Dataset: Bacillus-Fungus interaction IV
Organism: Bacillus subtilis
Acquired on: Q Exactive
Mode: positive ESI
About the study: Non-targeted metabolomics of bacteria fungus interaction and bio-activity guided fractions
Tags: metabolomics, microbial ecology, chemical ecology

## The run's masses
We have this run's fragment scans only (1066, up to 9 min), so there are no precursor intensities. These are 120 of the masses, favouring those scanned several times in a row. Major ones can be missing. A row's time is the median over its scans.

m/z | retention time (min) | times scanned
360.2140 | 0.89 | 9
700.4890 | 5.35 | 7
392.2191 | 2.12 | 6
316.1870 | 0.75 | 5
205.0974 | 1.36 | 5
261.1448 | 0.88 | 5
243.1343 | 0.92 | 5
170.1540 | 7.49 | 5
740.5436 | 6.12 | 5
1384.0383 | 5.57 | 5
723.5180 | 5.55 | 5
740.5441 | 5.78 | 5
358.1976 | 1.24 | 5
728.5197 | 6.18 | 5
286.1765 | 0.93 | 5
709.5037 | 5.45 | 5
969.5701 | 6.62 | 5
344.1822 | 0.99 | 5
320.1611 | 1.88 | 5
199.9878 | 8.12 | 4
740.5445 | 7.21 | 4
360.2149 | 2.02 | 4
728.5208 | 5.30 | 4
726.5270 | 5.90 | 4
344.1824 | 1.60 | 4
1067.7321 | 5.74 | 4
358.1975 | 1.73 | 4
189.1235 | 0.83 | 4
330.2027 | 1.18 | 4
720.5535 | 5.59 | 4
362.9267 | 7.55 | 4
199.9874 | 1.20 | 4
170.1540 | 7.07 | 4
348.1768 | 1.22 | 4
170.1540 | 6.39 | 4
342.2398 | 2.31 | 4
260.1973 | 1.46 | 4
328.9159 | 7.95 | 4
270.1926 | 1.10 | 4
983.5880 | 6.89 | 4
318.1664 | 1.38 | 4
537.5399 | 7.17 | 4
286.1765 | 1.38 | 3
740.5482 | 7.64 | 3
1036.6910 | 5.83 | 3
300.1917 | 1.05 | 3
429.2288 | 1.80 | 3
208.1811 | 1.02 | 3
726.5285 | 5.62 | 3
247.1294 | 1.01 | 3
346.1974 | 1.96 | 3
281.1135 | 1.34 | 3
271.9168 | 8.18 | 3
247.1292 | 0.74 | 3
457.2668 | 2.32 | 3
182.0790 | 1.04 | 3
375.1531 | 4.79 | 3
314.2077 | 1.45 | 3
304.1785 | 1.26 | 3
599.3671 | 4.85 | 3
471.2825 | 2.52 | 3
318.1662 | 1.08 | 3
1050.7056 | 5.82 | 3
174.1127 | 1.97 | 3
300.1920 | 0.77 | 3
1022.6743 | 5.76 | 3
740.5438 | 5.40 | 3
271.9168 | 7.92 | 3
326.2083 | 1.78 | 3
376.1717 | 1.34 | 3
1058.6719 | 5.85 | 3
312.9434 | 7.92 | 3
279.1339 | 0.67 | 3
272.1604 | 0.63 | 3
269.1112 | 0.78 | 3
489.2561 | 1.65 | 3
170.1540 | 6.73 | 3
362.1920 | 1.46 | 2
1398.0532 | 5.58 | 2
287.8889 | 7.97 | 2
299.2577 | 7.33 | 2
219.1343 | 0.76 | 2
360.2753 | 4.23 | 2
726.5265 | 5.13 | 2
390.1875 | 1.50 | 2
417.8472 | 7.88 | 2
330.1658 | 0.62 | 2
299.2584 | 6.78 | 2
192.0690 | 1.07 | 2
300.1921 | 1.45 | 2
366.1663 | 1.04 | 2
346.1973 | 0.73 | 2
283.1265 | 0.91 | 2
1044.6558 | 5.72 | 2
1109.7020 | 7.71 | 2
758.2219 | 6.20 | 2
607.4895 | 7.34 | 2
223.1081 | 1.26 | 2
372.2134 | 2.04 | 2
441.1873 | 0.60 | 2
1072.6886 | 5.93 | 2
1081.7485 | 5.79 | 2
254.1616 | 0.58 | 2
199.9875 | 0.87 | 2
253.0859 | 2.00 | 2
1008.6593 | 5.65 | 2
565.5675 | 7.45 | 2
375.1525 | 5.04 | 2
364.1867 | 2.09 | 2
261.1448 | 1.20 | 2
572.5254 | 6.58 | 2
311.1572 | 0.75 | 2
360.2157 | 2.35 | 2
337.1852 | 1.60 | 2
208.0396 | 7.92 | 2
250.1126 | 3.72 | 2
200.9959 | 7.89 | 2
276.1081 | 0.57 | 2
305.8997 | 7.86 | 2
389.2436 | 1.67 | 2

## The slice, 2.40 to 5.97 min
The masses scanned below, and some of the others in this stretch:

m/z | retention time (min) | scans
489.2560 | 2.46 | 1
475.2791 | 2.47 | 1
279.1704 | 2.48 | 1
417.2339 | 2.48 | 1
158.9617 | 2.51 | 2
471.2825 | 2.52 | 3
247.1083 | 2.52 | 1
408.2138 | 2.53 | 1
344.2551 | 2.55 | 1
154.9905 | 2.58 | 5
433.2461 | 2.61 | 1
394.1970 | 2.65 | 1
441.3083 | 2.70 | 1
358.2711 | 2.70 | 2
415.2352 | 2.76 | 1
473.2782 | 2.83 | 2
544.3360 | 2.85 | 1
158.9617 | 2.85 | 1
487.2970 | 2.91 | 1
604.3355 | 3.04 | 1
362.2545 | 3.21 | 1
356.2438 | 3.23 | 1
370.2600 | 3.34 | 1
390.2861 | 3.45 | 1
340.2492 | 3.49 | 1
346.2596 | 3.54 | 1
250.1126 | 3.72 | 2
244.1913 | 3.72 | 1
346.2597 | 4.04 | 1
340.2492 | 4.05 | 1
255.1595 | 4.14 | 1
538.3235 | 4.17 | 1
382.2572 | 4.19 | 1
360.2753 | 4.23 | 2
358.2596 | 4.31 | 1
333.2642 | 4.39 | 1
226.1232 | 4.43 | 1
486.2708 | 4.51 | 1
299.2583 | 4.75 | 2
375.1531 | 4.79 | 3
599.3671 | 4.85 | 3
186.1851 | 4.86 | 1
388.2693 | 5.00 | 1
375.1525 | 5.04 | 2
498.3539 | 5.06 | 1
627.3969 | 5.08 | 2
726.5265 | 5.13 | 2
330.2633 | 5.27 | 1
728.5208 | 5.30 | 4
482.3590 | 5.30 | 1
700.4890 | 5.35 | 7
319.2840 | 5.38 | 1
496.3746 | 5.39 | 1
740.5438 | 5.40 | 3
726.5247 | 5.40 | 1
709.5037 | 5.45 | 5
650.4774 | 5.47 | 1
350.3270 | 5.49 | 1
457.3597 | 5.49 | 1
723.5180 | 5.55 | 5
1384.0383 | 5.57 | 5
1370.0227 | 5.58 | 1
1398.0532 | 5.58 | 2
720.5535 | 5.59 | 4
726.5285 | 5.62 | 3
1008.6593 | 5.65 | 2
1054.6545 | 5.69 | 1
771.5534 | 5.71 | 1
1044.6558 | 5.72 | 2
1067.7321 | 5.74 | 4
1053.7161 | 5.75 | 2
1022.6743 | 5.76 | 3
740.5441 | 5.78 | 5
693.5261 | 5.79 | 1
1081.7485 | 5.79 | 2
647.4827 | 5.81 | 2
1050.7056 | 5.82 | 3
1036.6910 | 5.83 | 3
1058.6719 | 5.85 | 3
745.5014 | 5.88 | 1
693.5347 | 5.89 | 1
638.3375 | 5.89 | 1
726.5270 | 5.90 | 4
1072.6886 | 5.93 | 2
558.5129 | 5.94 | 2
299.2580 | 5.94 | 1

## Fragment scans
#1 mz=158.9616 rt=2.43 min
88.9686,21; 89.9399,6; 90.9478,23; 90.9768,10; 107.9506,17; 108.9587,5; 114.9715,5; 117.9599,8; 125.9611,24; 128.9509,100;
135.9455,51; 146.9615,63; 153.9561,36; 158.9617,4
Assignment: Likely salt cluster ion.

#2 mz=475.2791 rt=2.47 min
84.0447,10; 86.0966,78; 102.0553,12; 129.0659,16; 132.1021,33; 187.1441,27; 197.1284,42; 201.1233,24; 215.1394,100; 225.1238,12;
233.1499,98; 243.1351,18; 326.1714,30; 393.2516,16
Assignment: Tentative composition C21H39N4O8+. Another ion of the same compound would help confirm this.
Peaks: 84.0447: C4H6NO+ | 86.0966: C5H12N+ | 102.0553: C4H8NO2+ | 129.0659: C5H9N2O2+ | 132.1021: C6H14NO2+ | 187.1441: C9H19N2O2+ | 197.1284: C10H17N2O2+ | 201.1233: C9H17N2O3+ | 215.1394: C10H19N2O3+ | 225.1238: C11H17N2O3+ | 233.1499: C10H21N2O4+ | 243.1351: C11H19N2O4+ | 326.1714: C15H24N3O5+ | 393.2516: C20H33N4O4+

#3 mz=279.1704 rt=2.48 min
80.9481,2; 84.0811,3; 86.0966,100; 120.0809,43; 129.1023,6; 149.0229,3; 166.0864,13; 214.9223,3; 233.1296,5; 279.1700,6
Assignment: [M+H]+ of C15H22N2O3; a weak lead is H-Leu-Phe-OH, CC(C)CC(N)C(=O)NC(Cc1ccccc1)C(=O)O or something close to it.
Peaks: 86.0966: C5H12N+ | 120.0809: C8H10N+ | 129.1023: C6H13N2O+ | 166.0864: C9H12NO2+ | 233.1296: C13H17N2O2+ | 279.1700: C15H23N2O3+ (precursor)

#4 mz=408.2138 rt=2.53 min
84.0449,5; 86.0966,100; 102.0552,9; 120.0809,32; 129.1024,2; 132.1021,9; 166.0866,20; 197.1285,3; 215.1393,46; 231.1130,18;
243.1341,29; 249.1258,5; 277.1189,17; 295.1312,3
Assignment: [M+H]+ of C20H29N3O6; a weak lead is Ile-Glu-Phe, CCC(C)C(N)C(=O)NC(CCC(=O)O)C(=O)NC(Cc1ccccc1)C(=O)O or something close to it.
Peaks: 84.0449: C4H6NO+ | 86.0966: C5H12N+ | 102.0552: C4H8NO2+ | 120.0809: C8H10N+ | 132.1021: C6H14NO2+ | 166.0866: C9H12NO2+ | 215.1393: C10H19N2O3+ | 231.1130: C13H15N2O2+ | 243.1341: C11H19N2O4+ | 277.1189: C14H17N2O4+
Ranked candidates for C20H29N3O6 [M+H]+: Ile-Glu-Phe, CCC(C)C(N)C(=O)NC(CCC(=O)O)C(=O)NC(Cc1ccccc1)C(=O)O, p=0.34 | Leu-Glu-Phe, CC(C)CC(N)C(=O)NC(CCC(=O)O)C(=O)NC(Cc1ccccc1)C(=O)O, p=0.09 | Glu-Ile-Phe, CCC(C)C(NC(=O)C(N)CCC(=O)O)C(=O)NC(Cc1ccccc1)C(=O)O, p=0.04 | other, p=0.53

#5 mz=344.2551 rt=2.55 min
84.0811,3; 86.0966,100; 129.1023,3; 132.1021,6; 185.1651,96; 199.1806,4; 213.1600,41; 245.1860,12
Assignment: [M+H]+ of C17H33N3O4; a weak lead is Val-Leu-Ile, CCC(C)C(NC(=O)C(CC(C)C)NC(=O)C(N)C(C)C)C(=O)O or something close to it.
Peaks: 86.0966: C5H12N+ | 132.1021: C6H14NO2+ | 185.1651: C10H21N2O+ | 213.1600: C11H21N2O2+ | 245.1860: C12H25N2O3+

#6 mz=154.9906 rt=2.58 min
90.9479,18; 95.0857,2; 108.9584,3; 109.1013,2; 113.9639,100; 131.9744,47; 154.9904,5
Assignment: Probably not a sample metabolite as such: iron adduct ion, FeC4H7N2O+.

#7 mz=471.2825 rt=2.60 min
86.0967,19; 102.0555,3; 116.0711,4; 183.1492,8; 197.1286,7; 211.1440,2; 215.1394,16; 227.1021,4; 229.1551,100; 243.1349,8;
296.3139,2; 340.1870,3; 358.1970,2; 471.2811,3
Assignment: Ion formula C22H39N4O7+; adduct and structure open.
Peaks: 86.0967: C5H12N+ | 116.0711: C5H10NO2+ | 183.1492: C10H19N2O+ | 197.1286: C10H17N2O2+ | 215.1394: C10H19N2O3+ | 227.1021: C10H15N2O4+ | 229.1551: C11H21N2O3+ | 243.1349: C11H19N2O4+ | 471.2811: C22H39N4O7+ (precursor)

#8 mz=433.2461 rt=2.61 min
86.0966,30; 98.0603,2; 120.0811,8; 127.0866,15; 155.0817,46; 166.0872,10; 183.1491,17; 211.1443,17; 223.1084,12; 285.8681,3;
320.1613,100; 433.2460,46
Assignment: Likely formula C22H32N4O5 ([M+H]+, ion C22H33N4O5+).
Peaks: 86.0966: C5H12N+ | 120.0811: C8H10N+ | 127.0866: C6H11N2O+ | 155.0817: C7H11N2O2+ | 166.0872: C9H12NO2+ | 183.1491: C10H19N2O+ | 211.1443: C11H19N2O2+ | 223.1084: C11H15N2O3+ | 320.1613: C16H22N3O4+ | 433.2460: C22H33N4O5+ (precursor)

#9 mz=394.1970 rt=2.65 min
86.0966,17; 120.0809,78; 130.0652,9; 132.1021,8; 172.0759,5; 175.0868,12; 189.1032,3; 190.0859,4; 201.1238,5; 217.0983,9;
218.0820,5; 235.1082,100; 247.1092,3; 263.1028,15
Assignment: Likely formula C19H27N3O6 ([M+H]+, ion C19H28N3O6+).
Peaks: 86.0966: C5H12N+ | 120.0809: C8H10N+ | 130.0652: C9H8N+ | 132.1021: C6H14NO2+ | 172.0759: C11H10NO+ | 175.0868: C10H11N2O+ | 201.1238: C9H17N2O3+ | 217.0983: C12H13N2O2+ | 218.0820: C12H12NO3+ | 235.1082: C12H15N2O3+ | 263.1028: C13H15N2O4+

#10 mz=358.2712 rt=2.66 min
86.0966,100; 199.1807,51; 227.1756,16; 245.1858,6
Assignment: Likely formula C18H35N3O4 ([M+H]+, ion C18H36N3O4+).
Peaks: 86.0966: C5H12N+ | 199.1807: C11H23N2O+ | 227.1756: C12H23N2O2+ | 245.1858: C12H25N2O3+
Ranked candidates for C18H35N3O4 [M+H]+: Leu-leu-leu, CC(C)CC(N)C(=O)NC(CC(C)C)C(=O)NC(CC(C)C)C(=O)O, p=0.15 | Ile-Ile-Ile, CCC(C)C(N)C(=O)NC(C(=O)NC(C(=O)O)C(C)CC)C(C)CC, p=0.04 | other, p=0.81

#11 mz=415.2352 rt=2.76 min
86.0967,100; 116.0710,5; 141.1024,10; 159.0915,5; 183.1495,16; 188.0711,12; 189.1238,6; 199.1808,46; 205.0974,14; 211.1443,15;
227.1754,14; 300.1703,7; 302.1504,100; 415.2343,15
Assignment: [M+H]+ of C22H30N4O4; a weak lead is CC(C)CC(N)C(=O)N1CCCC1C(=O)NC(Cc1c[nH]c2ccccc12)C(=O)O or something close to it.
Peaks: 86.0967: C5H12N+ | 116.0710: C5H10NO2+ | 141.1024: C7H13N2O+ | 159.0915: C10H11N2+ | 183.1495: C10H19N2O+ | 188.0711: C11H10NO2+ | 189.1238: C8H17N2O3+ | 199.1808: C11H23N2O+ | 205.0974: C11H13N2O2+ | 211.1443: C11H19N2O2+ | 227.1754: C12H23N2O2+ | 300.1703: C17H22N3O2+ | 302.1504: C16H20N3O3+ | 415.2343: C22H31N4O4+ (precursor)
Ranked candidates for C22H30N4O4 [M+H]+: CC(C)CC(N)C(=O)N1CCCC1C(=O)NC(Cc1c[nH]c2ccccc12)C(=O)O, p=0.25 | CCC(C)C(N)C(=O)N1CCCC1C(=O)NC(Cc1c[nH]c2ccccc12)C(=O)O, p=0.18 | other, p=0.57

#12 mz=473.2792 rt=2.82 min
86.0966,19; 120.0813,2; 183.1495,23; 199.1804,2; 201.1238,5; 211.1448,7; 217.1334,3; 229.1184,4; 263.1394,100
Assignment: Likely formula C25H36N4O5 ([M+H]+, ion C25H37N4O5+). A better scan would help confirm this.
Peaks: 86.0966: C5H12N+ | 183.1495: C10H19N2O+ | 201.1238: C9H17N2O3+ | 211.1448: C11H19N2O2+ | 229.1184: C10H17N2O4+ | 263.1394: C14H19N2O3+
Ranked candidates for C25H36N4O5 [M+H]+: CCC(C)C(NC(=O)C1CCCN1)C(=O)N1CCCC1C(=O)NC(Cc1ccccc1)C(=O)O (in silico), p=0.11 | CC(C)CC(NC(=O)C1CCCN1)C(=O)N1CCCC1C(=O)NC(Cc1ccccc1)C(=O)O (in silico), p=0.03 | other, p=0.86

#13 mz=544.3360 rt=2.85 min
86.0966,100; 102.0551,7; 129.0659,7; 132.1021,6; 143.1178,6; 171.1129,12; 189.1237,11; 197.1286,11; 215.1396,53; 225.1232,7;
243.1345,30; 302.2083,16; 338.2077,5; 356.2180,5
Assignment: Likely formula C25H45N5O8 ([M+H]+, ion C25H46N5O8+). Class: Polypeptides.
Peaks: 86.0966: C5H12N+ | 102.0551: C4H8NO2+ | 129.0659: C5H9N2O2+ | 132.1021: C6H14NO2+ | 143.1178: C7H15N2O+ | 171.1129: C8H15N2O2+ | 189.1237: C8H17N2O3+ | 197.1286: C10H17N2O2+ | 215.1396: C10H19N2O3+ | 225.1232: C11H17N2O3+ | 243.1345: C11H19N2O4+ | 302.2083: C14H28N3O4+ | 338.2077: C17H28N3O4+ | 356.2180: C17H30N3O5+

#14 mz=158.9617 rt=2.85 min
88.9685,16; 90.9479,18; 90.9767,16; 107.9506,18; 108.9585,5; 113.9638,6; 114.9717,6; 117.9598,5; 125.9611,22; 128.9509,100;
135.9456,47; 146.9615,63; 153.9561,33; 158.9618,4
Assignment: Likely salt cluster ion.

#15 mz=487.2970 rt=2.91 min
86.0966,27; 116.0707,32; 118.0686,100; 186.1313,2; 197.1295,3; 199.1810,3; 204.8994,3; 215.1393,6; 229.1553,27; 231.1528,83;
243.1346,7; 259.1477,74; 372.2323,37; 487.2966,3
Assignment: Small ions: 116.0707 C5H10NO2+, 86.0966 C5H12N+.

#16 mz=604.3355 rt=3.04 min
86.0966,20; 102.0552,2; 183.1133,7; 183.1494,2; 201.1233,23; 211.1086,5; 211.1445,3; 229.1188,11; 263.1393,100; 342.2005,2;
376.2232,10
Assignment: Likely formula C30H45N5O8 ([M+H]+, ion C30H46N5O8+).
Peaks: 86.0966: C5H12N+ | 183.1133: C9H15N2O2+ | 201.1233: C9H17N2O3+ | 211.1086: C10H15N2O3+ | 229.1188: C10H17N2O4+ | 263.1393: C14H19N2O3+ | 376.2232: C20H30N3O4+
Ranked candidates for C30H45N5O8 [M+H]+: CC(C)CC(NC(=O)C(NC(=O)C(N)CCC(=O)O)C(C)C)C(=O)N1CCCC1C(=O)NC(Cc1ccccc1)C(=O)O (in silico), p=0.14 | CCC(C)C(NC(=O)C(NC(=O)C(N)CCC(=O)O)C(C)C)C(=O)N1CCCC1C(=O)NC(Cc1ccccc1)C(=O)O (in silico), p=0.07 | other, p=0.79

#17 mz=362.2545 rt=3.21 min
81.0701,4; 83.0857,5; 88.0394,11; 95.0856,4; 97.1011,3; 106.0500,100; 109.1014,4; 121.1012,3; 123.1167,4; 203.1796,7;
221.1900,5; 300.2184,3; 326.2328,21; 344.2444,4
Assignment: Level 3: related to the [M+H]+ ion of 3-hydroxylauroyl serine, CCCCCCCCCC(O)CC(=O)NC(CO)C(=O)O, with +C3H6O (+58.0419 Da). That gives C18H35NO6 ([M+H]+). The scaffold is a hypothesis.
Peaks: 81.0701: C6H9+ | 83.0857: C6H11+ | 88.0394: C3H6NO2+ | 95.0856: C7H11+ | 97.1011: C7H13+ | 106.0500: C3H8NO3+ | 109.1014: C8H13+ | 121.1012: C9H13+ | 221.1900: C15H25O+ | 326.2328: C18H32NO4+ | 344.2444: C18H34NO5+

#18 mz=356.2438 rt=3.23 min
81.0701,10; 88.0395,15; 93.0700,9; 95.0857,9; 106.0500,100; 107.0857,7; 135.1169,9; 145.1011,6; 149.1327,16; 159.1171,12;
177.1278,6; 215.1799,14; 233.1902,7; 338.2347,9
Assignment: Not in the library, but it fragments like FA 16:1 amide of serine offset by +13.9793 = +O -H2. That gives C19H33NO5 ([M+H]+). The link is tentative.
Peaks: 81.0701: C6H9+ | 88.0395: C3H6NO2+ | 93.0700: C7H9+ | 95.0857: C7H11+ | 106.0500: C3H8NO3+ | 107.0857: C8H11+ | 135.1169: C10H15+ | 149.1327: C11H17+ | 177.1278: C12H17O+ | 233.1902: C16H25O+ | 338.2347: C19H32NO4+

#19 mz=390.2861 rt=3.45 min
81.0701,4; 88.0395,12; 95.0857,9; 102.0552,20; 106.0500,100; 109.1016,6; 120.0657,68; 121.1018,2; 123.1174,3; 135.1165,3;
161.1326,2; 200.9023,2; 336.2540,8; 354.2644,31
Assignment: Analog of Thr-C16:0 (CCCCCCCCCCCCCCCC(=O)NC(C(=O)O)C(C)O); mass difference +31.9898, +O2. Formula C20H39NO6, [M+H]+. Reads as two more oxygens. The formula is firmer than the structure.
Peaks: 81.0701: C6H9+ | 88.0395: C3H6NO2+ | 95.0857: C7H11+ | 102.0552: C4H8NO2+ | 106.0500: C3H8NO3+ | 109.1016: C8H13+ | 120.0657: C4H10NO3+ | 123.1174: C9H15+

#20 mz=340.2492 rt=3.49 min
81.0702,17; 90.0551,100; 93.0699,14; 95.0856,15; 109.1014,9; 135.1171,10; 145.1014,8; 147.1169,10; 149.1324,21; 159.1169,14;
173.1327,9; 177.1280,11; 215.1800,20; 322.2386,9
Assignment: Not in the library, but it fragments like FA 17:2 amide of alanine offset by +1.9793 = +O -CH2. Ion C19H34NO4+, neutral C19H33NO4. Treat the relationship as a lead only.
Peaks: 81.0702: C6H9+ | 90.0551: C3H8NO2+ | 93.0699: C7H9+ | 95.0856: C7H11+ | 109.1014: C8H13+ | 135.1171: C10H15+ | 147.1169: C11H15+ | 149.1324: C11H17+ | 177.1280: C12H17O+

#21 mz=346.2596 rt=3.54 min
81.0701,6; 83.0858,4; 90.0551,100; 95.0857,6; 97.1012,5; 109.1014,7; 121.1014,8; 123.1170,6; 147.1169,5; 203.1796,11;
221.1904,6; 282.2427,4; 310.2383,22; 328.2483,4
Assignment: Likely formula C18H35NO5 ([M+H]+, ion C18H36NO5+).
Peaks: 81.0701: C6H9+ | 83.0858: C6H11+ | 90.0551: C3H8NO2+ | 95.0857: C7H11+ | 97.1012: C7H13+ | 109.1014: C8H13+ | 121.1014: C9H13+ | 123.1170: C9H15+ | 147.1169: C11H15+ | 203.1796: C15H23+ | 221.1904: C15H25O+ | 310.2383: C18H32NO3+

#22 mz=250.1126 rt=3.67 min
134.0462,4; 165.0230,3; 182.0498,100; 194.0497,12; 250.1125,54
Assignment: Ion formula C11H16N5S+; adduct and structure open.
Peaks: 134.0462: C5H4N5+ | 182.0498: C6H8N5S+ | 194.0497: C7H8N5S+ | 250.1125: C11H16N5S+ (precursor)

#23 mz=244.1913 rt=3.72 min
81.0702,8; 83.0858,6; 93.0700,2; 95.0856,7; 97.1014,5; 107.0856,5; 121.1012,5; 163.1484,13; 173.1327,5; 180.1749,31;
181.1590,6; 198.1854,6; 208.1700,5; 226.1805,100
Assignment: Likely formula C13H25NO3 ([M+H]+, ion C13H26NO3+).
Peaks: 81.0702: C6H9+ | 83.0858: C6H11+ | 95.0856: C7H11+ | 97.1014: C7H13+ | 107.0856: C8H11+ | 121.1012: C9H13+ | 163.1484: C12H19+ | 173.1327: C13H17+ | 180.1749: C12H22N+ | 181.1590: C12H21O+ | 198.1854: C12H24NO+ | 208.1700: C13H22NO+ | 226.1805: C13H24NO2+
Ranked candidates for C13H25NO3 [M+H]+: 13-amino-13-oxotridecanoic acid, NC(=O)CCCCCCCCCCCC(=O)O (in silico), p=0.21 | other, p=0.79

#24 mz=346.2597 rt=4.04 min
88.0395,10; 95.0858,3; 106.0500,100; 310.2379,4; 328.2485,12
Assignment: Likely formula C18H35NO5 ([M+H]+, ion C18H36NO5+). Class: Carboxylic acids and derivatives.
Peaks: 88.0395: C3H6NO2+ | 106.0500: C3H8NO3+ | 328.2485: C18H34NO4+

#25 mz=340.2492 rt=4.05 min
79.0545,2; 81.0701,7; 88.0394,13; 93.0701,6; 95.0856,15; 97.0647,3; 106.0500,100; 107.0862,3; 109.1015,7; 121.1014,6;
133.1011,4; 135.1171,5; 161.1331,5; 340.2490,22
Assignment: Ion formula C19H34NO4+; adduct and structure open. Class: Carboxylic acids and derivatives.
Peaks: 81.0701: C6H9+ | 88.0394: C3H6NO2+ | 93.0701: C7H9+ | 95.0856: C7H11+ | 106.0500: C3H8NO3+ | 109.1015: C8H13+ | 121.1014: C9H13+ | 135.1171: C10H15+ | 161.1331: C12H17+ | 340.2490: C19H34NO4+ (precursor)

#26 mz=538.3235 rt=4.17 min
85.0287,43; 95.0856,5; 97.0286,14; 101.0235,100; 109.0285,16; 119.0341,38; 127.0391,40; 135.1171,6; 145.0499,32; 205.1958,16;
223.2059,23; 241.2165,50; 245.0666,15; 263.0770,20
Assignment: Likely formula C25H44O11 ([M+NH4]+, ion C25H48NO11+).
Peaks: 85.0287: C4H5O2+ | 95.0856: C7H11+ | 97.0286: C5H5O2+ | 101.0235: C4H5O3+ | 109.0285: C6H5O2+ | 119.0341: C4H7O4+ | 127.0391: C6H7O3+ | 135.1171: C10H15+ | 145.0499: C6H9O4+ | 205.1958: C15H25+ | 223.2059: C15H27O+ | 241.2165: C15H29O2+ | 245.0666: C10H13O7+ | 263.0770: C10H15O8+

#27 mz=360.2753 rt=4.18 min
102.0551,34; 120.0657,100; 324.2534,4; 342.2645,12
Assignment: Likely formula C19H37NO5 ([M+H]+, ion C19H38NO5+).
Peaks: 102.0551: C4H8NO2+ | 120.0657: C4H10NO3+ | 324.2534: C19H34NO3+ | 342.2645: C19H36NO4+
Ranked candidates for C19H37NO5 [M+H]+: CC(O)C(NC(=O)CCCCCCCCCCCCCCO)C(=O)O (in silico), p=0.09 | CCCCCCCCCCCCC(O)CC(=O)NC(C(=O)O)C(C)O (in silico), p=0.05 | 4-hydroxy-2-(3-hydroxypentadecanoylamino)butanoic acid, CCCCCCCCCCCCC(O)CC(=O)NC(CCO)C(=O)O (in silico), p=0.03 | other, p=0.83

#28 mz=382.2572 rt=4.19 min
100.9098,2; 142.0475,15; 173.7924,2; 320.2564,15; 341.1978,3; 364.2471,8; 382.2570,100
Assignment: Comes out with scan 27, and together they fit one molecule, C19H37NO5, as [M+H]+ there and [M+Na]+ here. The ion is then C19H37NNaO5+.
Peaks: 142.0475: C4H9NNaO3+ | 320.2564: C18H35NNaO2+ | 364.2471: C19H35NNaO4+ | 382.2570: C19H37NNaO5+ (precursor)
Ranked candidates for C19H37NO5 [M+Na]+: CCCCCCCCCCCCC(O)CC(=O)NC(C(=O)O)C(C)O (in silico), p=0.14 | other, p=0.86

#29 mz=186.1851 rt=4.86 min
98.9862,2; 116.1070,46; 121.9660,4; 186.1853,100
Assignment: Likely formula C11H23NO ([M+H]+, ion C11H24NO+).
Peaks: 116.1070: C6H14NO+ | 186.1853: C11H24NO+ (precursor)

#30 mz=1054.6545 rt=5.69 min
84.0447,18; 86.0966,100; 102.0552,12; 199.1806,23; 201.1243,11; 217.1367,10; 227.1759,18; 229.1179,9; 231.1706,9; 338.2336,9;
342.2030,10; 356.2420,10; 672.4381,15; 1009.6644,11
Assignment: Small ions: 102.0552 C4H8NO2+, 86.0966 C5H12N+, 84.0447 C4H6NO+.

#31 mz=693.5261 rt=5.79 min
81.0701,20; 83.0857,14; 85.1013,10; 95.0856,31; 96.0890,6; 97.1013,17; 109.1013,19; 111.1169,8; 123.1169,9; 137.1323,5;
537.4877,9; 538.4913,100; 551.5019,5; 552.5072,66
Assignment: Ion formula C37H75NO8P+; adduct and structure open. What was isolated is the M+1 isotope of that ion.

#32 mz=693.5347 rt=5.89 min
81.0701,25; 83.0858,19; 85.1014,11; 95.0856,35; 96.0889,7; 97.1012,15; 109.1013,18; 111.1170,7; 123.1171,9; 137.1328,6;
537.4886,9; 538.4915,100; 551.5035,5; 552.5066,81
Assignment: Small ions: 137.1328 C10H17+, 123.1171 C9H15+, 111.1170 C8H15+, 109.1013 C8H13+, 97.1012 C7H13+, 95.0856 C7H11+, 85.1014 C6H13+, 83.0858 C6H11+, 81.0701 C6H9+.

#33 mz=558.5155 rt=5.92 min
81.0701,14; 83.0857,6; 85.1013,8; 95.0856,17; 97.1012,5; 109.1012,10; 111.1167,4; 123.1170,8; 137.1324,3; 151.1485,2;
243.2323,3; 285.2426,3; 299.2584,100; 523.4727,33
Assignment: Small ions: 123.1170 C9H15+, 109.1012 C8H13+, 97.1012 C7H13+, 95.0856 C7H11+, 85.1013 C6H13+, 83.0857 C6H11+, 81.0701 C6H9+.

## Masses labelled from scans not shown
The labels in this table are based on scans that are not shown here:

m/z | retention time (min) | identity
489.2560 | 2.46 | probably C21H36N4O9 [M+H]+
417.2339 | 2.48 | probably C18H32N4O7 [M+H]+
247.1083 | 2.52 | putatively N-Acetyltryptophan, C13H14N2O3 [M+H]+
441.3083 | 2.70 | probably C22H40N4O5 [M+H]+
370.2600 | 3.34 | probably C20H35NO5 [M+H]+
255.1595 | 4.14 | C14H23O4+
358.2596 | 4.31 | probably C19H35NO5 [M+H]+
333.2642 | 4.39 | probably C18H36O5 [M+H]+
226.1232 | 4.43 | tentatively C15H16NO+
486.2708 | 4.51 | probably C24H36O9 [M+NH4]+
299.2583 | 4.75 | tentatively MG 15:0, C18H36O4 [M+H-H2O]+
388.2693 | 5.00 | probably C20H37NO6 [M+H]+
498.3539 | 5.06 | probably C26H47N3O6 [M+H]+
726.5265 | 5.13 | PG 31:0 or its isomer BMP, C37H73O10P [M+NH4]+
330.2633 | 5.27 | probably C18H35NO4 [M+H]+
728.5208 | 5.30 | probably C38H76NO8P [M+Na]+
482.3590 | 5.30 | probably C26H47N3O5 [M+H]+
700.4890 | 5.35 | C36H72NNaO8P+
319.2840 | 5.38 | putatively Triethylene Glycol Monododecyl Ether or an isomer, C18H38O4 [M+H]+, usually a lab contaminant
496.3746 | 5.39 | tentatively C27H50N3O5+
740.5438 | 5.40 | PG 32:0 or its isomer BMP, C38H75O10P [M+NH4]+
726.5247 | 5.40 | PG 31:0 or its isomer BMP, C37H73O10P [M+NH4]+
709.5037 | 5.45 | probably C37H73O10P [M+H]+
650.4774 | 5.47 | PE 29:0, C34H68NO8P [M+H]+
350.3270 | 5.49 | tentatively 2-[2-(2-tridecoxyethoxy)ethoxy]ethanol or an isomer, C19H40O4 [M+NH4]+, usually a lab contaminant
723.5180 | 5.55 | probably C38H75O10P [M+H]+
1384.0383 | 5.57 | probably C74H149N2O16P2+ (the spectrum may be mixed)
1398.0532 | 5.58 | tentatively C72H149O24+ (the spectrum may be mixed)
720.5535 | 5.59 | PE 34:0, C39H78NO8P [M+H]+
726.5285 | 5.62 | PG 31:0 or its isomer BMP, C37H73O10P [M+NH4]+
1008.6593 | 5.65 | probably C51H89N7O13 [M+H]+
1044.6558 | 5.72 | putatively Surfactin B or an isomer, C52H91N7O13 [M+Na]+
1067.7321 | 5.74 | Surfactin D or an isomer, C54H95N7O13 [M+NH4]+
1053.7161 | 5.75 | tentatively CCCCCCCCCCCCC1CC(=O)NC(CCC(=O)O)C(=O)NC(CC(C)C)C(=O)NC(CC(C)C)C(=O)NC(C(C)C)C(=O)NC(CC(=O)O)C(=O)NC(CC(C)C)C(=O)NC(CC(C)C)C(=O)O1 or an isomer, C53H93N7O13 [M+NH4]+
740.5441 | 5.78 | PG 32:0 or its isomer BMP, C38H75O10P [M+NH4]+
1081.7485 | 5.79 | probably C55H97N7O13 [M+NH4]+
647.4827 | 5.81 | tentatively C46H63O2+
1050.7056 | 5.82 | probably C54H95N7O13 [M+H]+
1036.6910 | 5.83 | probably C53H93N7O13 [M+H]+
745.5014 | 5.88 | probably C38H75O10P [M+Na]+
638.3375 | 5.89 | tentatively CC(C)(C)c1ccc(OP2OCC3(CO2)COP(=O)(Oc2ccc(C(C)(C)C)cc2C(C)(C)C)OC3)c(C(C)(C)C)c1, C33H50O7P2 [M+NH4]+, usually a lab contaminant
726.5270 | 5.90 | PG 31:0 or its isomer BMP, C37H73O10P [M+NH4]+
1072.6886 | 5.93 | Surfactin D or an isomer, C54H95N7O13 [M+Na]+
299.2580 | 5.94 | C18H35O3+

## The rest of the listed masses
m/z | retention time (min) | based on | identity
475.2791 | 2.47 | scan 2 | tentatively C21H39N4O8+
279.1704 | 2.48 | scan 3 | tentatively H-Leu-Phe-OH or an isomer, C15H22N2O3 [M+H]+
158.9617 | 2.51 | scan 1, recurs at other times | probably a salt cluster ion (perhaps background, or a peak's tail)
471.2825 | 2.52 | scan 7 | C22H39N4O7+
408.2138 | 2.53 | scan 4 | tentatively Ile-Glu-Phe or an isomer, C20H29N3O6 [M+H]+
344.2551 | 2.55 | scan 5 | tentatively Val-Leu-Ile or an isomer, C17H33N3O4 [M+H]+
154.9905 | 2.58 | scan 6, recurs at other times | probably an iron adduct ion (perhaps background, or a peak's tail)
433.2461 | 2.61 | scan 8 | probably C22H32N4O5 [M+H]+
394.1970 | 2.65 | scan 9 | probably C19H27N3O6 [M+H]+
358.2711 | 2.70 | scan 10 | probably C18H35N3O4 [M+H]+
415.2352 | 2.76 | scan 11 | tentatively CC(C)CC(N)C(=O)N1CCCC1C(=O)NC(Cc1c[nH]c2ccccc12)C(=O)O or an isomer, C22H30N4O4 [M+H]+
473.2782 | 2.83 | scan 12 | probably C25H36N4O5 [M+H]+
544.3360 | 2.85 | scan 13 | probably C25H45N5O8 [M+H]+
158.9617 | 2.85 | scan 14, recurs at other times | probably a salt cluster ion (perhaps background, or a peak's tail)
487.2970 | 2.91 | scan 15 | unknown
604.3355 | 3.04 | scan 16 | probably C30H45N5O8 [M+H]+
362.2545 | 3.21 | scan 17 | probably C18H35NO6 [M+H]+
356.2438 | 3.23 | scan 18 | probably C19H33NO5 [M+H]+
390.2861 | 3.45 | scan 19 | probably C20H39NO6 [M+H]+
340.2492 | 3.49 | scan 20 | C19H34NO4+
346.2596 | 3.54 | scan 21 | probably C18H35NO5 [M+H]+
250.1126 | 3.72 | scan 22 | C11H16N5S+
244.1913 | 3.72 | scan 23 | probably C13H25NO3 [M+H]+
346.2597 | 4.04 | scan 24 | probably C18H35NO5 [M+H]+
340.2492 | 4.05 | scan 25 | C19H34NO4+
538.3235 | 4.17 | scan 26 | probably C25H44O11 [M+NH4]+
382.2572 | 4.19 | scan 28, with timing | probably [M+Na]+ of the molecule that gives 360.2753 (C19H37NO5)
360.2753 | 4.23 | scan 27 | probably C19H37NO5 [M+H]+
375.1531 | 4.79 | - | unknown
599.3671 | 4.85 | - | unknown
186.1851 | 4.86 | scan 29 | probably C11H23NO [M+H]+
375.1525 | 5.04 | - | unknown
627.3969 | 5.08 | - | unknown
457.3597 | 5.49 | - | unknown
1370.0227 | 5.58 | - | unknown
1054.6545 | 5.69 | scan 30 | unknown
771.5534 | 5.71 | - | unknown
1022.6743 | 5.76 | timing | probably [M+H]+ of the molecule that gives 1044.6558 (putatively Surfactin B or an isomer)
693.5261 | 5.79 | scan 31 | perhaps an isotope peak of C37H75NO8P+
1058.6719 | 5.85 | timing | probably [M+Na]+ of the molecule that gives 1036.6910 (C53H93N7O13)
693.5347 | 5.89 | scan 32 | unknown
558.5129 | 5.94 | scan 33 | unknown

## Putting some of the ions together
- At 4.23 min, 2 masses probably come from one molecule, C19H37NO5: 360.2753 [M+H]+ and 382.2572 [M+Na]+.
- At 5.72 min, 2 masses probably come from one molecule, putatively Surfactin B or an isomer (C52H91N7O13): 1044.6558 [M+Na]+ and 1022.6743 [M+H]+.
- At 5.83 min, 2 masses probably come from one molecule, C53H93N7O13: 1036.6910 [M+H]+ and 1058.6719 [M+Na]+.